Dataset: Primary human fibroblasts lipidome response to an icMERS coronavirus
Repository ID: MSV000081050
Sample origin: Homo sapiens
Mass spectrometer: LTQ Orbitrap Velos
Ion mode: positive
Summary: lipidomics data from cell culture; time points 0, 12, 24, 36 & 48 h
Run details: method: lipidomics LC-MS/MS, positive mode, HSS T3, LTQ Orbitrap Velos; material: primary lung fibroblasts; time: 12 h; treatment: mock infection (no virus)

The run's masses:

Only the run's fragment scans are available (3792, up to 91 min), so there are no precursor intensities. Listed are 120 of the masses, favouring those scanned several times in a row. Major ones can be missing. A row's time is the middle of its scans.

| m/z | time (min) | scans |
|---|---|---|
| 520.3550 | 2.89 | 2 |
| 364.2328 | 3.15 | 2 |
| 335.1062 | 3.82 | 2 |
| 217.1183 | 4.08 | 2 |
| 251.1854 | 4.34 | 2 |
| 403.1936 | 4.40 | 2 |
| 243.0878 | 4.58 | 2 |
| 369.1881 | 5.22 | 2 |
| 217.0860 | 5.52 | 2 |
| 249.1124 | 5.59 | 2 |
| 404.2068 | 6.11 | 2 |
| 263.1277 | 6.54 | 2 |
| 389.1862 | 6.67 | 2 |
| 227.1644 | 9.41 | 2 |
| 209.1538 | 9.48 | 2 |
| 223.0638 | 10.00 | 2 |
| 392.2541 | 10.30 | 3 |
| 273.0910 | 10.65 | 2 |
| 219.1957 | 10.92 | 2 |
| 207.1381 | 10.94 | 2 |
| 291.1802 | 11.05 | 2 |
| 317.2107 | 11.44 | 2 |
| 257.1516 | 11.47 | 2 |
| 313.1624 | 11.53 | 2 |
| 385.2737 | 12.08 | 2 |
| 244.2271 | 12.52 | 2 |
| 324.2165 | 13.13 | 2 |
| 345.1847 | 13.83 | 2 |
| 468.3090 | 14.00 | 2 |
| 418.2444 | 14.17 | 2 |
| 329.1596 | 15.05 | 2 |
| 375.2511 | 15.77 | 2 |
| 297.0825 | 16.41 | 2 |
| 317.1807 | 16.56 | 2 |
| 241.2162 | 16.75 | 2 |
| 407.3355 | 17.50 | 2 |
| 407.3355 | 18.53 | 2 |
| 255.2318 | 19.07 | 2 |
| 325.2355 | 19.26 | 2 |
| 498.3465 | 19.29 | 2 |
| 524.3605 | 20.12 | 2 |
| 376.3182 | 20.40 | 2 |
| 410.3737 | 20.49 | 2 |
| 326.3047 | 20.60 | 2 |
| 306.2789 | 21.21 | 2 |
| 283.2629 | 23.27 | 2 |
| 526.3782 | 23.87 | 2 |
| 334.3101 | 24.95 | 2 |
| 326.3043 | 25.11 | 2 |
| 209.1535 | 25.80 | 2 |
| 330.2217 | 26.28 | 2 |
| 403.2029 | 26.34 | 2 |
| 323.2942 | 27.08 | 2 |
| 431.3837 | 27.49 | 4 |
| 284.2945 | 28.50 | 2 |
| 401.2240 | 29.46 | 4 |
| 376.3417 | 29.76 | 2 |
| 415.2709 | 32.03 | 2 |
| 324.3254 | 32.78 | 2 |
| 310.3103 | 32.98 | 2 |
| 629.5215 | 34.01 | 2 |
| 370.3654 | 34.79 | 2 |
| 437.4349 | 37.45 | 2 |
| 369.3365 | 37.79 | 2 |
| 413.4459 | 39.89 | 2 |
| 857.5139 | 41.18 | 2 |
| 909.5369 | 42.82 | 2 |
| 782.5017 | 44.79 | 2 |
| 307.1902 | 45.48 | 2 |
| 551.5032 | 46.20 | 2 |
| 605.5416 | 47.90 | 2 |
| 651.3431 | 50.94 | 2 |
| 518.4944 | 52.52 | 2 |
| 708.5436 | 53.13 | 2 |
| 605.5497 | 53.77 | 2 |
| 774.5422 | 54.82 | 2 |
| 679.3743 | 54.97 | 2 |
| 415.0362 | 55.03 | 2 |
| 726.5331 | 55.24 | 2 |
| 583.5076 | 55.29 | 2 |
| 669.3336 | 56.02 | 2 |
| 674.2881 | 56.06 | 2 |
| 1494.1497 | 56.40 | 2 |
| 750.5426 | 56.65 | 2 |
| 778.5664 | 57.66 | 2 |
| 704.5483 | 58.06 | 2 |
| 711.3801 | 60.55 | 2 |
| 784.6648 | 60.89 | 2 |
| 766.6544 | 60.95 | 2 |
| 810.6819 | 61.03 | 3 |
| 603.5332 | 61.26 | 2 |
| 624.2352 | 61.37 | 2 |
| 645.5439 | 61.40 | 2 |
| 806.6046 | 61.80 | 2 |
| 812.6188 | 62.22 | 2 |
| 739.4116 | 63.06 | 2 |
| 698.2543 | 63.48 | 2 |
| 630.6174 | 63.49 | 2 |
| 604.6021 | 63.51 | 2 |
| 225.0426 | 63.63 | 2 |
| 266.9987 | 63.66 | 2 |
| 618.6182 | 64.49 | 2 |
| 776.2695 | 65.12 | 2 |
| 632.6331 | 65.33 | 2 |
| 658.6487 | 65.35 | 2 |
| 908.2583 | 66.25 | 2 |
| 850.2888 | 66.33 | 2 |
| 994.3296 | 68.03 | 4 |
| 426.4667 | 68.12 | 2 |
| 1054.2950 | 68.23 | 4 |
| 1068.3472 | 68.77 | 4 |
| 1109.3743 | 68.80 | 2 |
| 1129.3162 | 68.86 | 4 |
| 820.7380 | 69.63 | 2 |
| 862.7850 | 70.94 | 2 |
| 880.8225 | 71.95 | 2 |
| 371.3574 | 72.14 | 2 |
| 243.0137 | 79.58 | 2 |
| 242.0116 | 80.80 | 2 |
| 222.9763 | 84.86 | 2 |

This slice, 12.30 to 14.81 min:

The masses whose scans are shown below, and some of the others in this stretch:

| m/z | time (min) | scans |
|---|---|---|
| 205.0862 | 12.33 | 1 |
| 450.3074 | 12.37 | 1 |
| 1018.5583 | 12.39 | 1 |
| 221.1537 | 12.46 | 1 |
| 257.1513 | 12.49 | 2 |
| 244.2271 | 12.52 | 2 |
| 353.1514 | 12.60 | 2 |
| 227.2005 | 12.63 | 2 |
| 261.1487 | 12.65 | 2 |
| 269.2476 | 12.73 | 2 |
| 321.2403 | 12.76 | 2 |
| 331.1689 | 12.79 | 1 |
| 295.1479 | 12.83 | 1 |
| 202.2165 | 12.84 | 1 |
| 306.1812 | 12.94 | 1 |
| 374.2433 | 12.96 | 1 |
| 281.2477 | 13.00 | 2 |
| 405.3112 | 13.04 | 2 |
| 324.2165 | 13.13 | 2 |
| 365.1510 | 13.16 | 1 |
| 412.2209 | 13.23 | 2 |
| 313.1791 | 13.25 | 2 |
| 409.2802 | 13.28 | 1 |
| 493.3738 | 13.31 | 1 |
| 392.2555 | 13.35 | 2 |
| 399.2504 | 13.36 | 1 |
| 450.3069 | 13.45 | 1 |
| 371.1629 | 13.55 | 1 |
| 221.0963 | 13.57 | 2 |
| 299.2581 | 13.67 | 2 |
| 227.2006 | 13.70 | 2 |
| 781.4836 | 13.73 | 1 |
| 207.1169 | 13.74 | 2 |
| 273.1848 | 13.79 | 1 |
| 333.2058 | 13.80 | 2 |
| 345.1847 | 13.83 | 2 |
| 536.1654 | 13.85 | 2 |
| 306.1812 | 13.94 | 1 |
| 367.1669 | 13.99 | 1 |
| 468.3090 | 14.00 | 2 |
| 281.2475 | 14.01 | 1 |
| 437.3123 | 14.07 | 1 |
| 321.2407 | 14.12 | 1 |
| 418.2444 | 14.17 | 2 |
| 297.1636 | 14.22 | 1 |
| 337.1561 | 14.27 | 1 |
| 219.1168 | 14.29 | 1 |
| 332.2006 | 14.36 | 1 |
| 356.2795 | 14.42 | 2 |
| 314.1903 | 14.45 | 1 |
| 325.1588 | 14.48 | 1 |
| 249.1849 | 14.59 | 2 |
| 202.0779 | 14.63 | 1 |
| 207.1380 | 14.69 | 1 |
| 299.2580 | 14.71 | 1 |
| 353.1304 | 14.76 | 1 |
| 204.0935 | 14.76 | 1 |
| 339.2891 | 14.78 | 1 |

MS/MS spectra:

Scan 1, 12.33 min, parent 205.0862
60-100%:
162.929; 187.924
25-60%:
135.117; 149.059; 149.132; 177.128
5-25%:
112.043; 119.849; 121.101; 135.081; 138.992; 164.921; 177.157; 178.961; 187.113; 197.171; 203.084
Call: Ion formula probably C12H13O3+. This spectrum alone may not be enough to confirm it.

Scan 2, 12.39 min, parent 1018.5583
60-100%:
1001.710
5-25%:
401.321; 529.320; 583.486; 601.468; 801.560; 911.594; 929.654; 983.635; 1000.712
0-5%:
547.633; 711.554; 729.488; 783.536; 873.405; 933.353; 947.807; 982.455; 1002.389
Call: Ion formula probably C50H84NO20+. A better scan would help confirm this. Much of the strong signal is not assigned to this ion.

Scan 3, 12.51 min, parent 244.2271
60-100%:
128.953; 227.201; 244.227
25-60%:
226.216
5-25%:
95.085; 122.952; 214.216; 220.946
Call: [M+H]+ of C14H29NO2; a weak lead is N-lauroylethanolamine, CCCCCCCCCCCC(=O)NCCO or something close to it. Estimated probability 0.63.
Possible structures for C14H29NO2 [M+H]+ (probability):
N-lauroylethanolamine, CCCCCCCCCCCC(=O)NCCO, p=28%
N-(3-hydroxypropyl)undecanamide, CCCCCCCCCCC(=O)NCCCO, p=3%
not listed, p=69%
Fragment ions:
m/z 244.227 C14H30NO2+ (precursor)
m/z 227.201 C14H27O2+ (loss of NH3)
m/z 226.216 C14H28NO+ (loss of H2O)
m/z 214.216 C13H28NO+ (loss of CH2O)
m/z 95.085 C7H11+

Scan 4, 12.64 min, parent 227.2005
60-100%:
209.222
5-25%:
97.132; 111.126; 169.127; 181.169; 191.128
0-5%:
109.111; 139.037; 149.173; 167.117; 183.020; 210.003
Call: Ion formula C14H27O2+; adduct and structure open. A better scan would help confirm this. Much of the strong signal is not assigned to this ion.

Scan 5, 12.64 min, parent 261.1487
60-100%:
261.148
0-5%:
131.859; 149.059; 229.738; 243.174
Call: Ion formula probably C16H21O3+.

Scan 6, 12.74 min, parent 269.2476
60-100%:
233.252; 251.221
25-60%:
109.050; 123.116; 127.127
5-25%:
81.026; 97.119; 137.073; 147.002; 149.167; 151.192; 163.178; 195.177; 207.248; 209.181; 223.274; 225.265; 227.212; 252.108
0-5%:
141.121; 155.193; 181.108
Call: Ion formula C17H33O2+; adduct and structure open. A better scan would help confirm this. Much of the strong signal is not assigned to this ion.

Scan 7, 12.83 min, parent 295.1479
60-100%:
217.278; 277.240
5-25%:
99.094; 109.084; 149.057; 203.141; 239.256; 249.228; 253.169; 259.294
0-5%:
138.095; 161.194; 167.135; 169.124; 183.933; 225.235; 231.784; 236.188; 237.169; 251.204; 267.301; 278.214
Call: Ion formula probably C23H19+. A better scan would help confirm this. Much of the strong signal is not assigned to this ion.

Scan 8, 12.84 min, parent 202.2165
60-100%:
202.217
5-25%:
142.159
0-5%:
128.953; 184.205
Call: Likely formula C12H27NO ([M+H]+, ion C12H28NO+). Estimated probability 0.87.
Fragment ions:
m/z 202.217 C12H28NO+ (precursor)
m/z 142.159 C9H20N+ (loss of C3H8O)

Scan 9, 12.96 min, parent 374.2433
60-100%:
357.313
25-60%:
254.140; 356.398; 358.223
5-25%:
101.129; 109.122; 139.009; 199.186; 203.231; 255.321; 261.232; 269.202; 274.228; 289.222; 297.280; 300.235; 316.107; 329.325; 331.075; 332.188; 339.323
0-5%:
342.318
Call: Ion formula probably C21H32N3O3+. This ion alone may not settle the call. Much of the strong signal is not assigned to this ion.

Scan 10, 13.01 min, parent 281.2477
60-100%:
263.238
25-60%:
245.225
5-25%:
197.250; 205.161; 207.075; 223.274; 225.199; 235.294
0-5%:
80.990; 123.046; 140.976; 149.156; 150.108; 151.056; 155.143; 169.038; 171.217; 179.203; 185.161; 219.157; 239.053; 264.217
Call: Likely formula C18H32O2 ([M+H]+, ion C18H33O2+). Estimated probability 0.85.
Fragment ions:
m/z 263.238 C18H31O+ (loss of H2O)
m/z 245.225 C18H29+ (loss of 2 H2O)

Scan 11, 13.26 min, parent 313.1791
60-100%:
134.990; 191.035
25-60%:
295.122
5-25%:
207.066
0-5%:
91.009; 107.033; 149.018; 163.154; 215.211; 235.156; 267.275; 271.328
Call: Ion formula C20H25O3+; adduct and structure open. A better scan would help confirm this. Much of the strong signal is not assigned to this ion.

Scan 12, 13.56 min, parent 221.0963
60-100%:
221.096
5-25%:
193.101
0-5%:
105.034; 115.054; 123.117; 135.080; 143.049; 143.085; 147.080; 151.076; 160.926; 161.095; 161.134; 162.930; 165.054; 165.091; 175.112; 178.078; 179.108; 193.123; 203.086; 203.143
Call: Ion formula probably C16H13O+. Estimated probability 0.83.
Fragment ions:
m/z 221.096 C16H13O+ (precursor)
m/z 203.086 C16H11+ (loss of H2O)
m/z 193.101 C15H13+ (loss of CO)
m/z 178.078 C14H10+•
m/z 143.049 C10H7O+ (loss of C6H6)
m/z 115.054 C9H7+
m/z 105.034 C7H5O+

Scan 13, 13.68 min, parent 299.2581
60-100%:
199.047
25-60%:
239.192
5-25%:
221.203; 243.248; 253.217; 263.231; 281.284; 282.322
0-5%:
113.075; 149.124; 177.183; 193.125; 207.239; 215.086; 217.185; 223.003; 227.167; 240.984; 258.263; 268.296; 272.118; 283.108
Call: Ion formula probably C18H35O3+. A better scan would help confirm this. Much of the strong signal is not assigned to this ion.

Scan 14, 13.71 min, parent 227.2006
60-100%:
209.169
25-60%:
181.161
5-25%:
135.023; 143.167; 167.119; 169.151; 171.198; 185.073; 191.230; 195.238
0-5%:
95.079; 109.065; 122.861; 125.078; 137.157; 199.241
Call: Ion formula C14H27O2+; adduct and structure open. A better scan would help confirm this. Much of the strong signal is not assigned to this ion.

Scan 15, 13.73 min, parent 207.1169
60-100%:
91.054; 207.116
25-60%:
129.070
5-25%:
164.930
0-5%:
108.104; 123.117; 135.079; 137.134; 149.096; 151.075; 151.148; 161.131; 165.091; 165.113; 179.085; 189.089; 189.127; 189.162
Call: Ion formula probably C16H15+. Estimated probability 0.51.
Fragment ions:
m/z 207.116 C16H15+ (precursor)
m/z 129.070 C10H9+ (loss of C6H6)
m/z 91.054 C7H7+

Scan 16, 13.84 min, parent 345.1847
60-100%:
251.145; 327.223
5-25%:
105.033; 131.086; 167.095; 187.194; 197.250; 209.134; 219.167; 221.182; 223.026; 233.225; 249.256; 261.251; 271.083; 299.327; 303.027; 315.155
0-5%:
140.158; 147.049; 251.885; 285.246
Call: Ion formula probably C24H25O2+. A better scan would help confirm this. Much of the strong signal is not assigned to this ion.

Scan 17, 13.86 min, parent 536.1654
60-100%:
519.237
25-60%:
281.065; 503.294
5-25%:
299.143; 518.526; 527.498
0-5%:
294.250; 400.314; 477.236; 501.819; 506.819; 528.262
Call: Reads as siloxane background ion. A better scan would help confirm this. Estimated probability 0.93.

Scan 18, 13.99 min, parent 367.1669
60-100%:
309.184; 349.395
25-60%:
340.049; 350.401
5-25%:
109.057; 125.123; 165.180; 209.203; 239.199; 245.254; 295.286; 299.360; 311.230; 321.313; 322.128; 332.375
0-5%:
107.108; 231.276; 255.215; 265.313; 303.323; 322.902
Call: Ion formula probably C24H24NaO2+. This ion alone may not settle the call. Much of the strong signal is not assigned to this ion.

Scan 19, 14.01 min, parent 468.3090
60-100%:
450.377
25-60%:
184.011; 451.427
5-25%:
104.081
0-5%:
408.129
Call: Ion formula probably C22H47NO7P+. A better scan would help confirm this. Much of the strong signal is not assigned to this ion.

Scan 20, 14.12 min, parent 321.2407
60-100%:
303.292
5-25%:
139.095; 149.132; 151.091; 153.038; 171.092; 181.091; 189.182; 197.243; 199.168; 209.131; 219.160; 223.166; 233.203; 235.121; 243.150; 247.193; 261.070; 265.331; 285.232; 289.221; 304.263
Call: Ion formula probably C18H34NaO3+. A better scan would help confirm this. Much of the strong signal is not assigned to this ion.

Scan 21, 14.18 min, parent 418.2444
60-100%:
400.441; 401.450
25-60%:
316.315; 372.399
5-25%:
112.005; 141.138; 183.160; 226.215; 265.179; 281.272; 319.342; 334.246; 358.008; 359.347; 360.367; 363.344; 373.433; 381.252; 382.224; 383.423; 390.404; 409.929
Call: Ion formula C21H32N5O4+; adduct and structure open. A better scan would help confirm this. Much of the strong signal is not assigned to this ion.

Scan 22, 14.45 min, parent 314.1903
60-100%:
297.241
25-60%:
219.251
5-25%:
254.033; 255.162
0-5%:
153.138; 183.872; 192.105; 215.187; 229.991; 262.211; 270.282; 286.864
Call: Ion formula probably C23H24N+. This ion alone may not settle the call. Much of the strong signal is not assigned to this ion.

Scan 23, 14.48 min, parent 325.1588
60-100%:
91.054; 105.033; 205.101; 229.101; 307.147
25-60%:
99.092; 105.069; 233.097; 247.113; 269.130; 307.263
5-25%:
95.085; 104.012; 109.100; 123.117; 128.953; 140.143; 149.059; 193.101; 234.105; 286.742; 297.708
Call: Ion formula probably C24H21O+. Estimated probability 0.78.
Fragment ions:
m/z 307.147 C24H19+ (loss of H2O)
m/z 229.101 C18H13+ (loss of C6H8O)
m/z 205.101 C16H13+
m/z 193.101 C15H13+
m/z 105.069 C8H9+
m/z 105.033 C7H5O+
m/z 95.085 C7H11+
m/z 91.054 C7H7+

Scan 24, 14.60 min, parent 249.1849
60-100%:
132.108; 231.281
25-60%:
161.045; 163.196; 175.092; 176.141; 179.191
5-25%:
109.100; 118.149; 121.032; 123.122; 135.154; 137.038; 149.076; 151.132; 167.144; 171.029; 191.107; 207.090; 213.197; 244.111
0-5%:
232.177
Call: Ion formula C16H25O2+; adduct and structure open. A better scan would help confirm this. Much of the strong signal is not assigned to this ion.

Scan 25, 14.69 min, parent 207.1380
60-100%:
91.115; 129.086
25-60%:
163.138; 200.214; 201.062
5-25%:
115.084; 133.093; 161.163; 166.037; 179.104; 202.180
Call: Ion formula C13H19O2+; adduct and structure open. A better scan would help confirm this. Much of the strong signal is not assigned to this ion.

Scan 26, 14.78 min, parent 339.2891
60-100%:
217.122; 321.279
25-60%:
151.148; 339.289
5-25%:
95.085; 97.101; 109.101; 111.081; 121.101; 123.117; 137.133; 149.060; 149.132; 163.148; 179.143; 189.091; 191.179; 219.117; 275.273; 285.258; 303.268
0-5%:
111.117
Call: Ion formula C21H39O3+; adduct and structure open. Estimated probability 0.99.
Fragment ions:
m/z 339.289 C21H39O3+ (precursor)
m/z 321.279 C21H37O2+ (loss of H2O)
m/z 303.268 C21H35O+ (loss of 2 H2O)
m/z 285.258 C21H33+ (loss of 3 H2O)
m/z 275.273 C20H35+ (loss of CH2O2 + H2O)
m/z 191.179 C14H23+
m/z 179.143 C12H19O+
m/z 163.148 C12H19+
m/z 151.148 C11H19+
m/z 149.132 C11H17+
m/z 137.133 C10H17+
m/z 123.117 C9H15+
m/z 121.101 C9H13+
m/z 111.117 C8H15+
m/z 111.081 C7H11O+
m/z 109.101 C8H13+
m/z 97.101 C7H13+
m/z 95.085 C7H11+

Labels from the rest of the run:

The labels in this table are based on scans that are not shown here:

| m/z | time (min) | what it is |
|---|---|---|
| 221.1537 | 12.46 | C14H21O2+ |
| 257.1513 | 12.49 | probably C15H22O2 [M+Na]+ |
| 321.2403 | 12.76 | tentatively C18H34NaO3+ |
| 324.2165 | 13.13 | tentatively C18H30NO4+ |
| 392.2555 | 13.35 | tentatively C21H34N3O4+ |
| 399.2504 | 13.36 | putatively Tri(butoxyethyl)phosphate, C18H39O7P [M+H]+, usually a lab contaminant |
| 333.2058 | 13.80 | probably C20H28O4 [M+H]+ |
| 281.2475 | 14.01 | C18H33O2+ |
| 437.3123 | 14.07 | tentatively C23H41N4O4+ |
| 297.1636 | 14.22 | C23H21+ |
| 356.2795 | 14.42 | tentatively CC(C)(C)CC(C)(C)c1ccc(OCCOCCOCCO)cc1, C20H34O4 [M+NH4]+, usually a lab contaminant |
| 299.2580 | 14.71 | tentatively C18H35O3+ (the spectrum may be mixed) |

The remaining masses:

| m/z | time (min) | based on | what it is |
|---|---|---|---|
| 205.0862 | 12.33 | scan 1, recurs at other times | tentatively C12H13O3+ (perhaps background, or a peak's tail) |
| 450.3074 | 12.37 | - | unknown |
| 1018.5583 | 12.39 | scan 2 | tentatively C50H84NO20+ (the spectrum may be mixed) |
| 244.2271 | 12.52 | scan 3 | tentatively N-lauroylethanolamine or an isomer, C14H29NO2 [M+H]+ |
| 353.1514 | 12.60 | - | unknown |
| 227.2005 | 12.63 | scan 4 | probably C14H27O2+ (the spectrum may be mixed) |
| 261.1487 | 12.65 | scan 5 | tentatively C16H21O3+ |
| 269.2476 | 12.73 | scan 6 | probably C17H33O2+ (the spectrum may be mixed) |
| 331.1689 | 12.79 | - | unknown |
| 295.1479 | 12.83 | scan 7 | tentatively C23H19+ (the spectrum may be mixed) |
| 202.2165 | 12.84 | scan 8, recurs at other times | probably C12H27NO [M+H]+ (perhaps background, or a peak's tail) |
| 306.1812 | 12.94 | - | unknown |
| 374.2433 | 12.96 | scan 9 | tentatively C21H32N3O3+ (the spectrum may be mixed) |
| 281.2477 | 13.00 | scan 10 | probably C18H32O2 [M+H]+ |
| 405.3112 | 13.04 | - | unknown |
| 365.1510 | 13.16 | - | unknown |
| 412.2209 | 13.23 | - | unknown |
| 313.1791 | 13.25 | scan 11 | probably C20H25O3+ (the spectrum may be mixed) |
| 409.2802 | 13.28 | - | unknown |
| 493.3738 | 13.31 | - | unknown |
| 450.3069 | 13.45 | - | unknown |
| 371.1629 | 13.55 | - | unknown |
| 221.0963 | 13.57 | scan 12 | tentatively C16H13O+ |
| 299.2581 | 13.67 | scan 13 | tentatively C18H35O3+ (the spectrum may be mixed) |
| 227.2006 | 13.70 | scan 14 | probably C14H27O2+ (the spectrum may be mixed) |
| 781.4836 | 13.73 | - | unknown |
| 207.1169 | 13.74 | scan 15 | tentatively C16H15+ |
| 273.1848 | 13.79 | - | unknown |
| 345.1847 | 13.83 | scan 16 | tentatively C24H25O2+ (the spectrum may be mixed) |
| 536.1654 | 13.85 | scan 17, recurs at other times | probably a siloxane background ion (perhaps background, or a peak's tail) |
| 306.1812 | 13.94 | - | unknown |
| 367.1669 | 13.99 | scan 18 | tentatively C24H24NaO2+ (the spectrum may be mixed) |
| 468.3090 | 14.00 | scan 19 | tentatively C22H47NO7P+ (the spectrum may be mixed) |
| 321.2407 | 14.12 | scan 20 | tentatively C18H34NaO3+ (the spectrum may be mixed) |
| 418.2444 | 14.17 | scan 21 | probably C21H32N5O4+ (the spectrum may be mixed) |
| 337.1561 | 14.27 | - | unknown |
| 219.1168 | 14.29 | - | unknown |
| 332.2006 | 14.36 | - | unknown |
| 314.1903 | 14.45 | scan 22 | tentatively C23H24N+ (the spectrum may be mixed) |
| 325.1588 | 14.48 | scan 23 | tentatively C24H21O+ |
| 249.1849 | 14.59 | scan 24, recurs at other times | probably C16H25O2+ (the spectrum may be mixed) (perhaps background, or a peak's tail) |
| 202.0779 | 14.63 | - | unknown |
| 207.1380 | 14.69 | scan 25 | probably C13H19O2+ (the spectrum may be mixed) |
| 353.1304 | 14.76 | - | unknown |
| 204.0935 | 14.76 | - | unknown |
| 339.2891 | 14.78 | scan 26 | C21H39O3+ |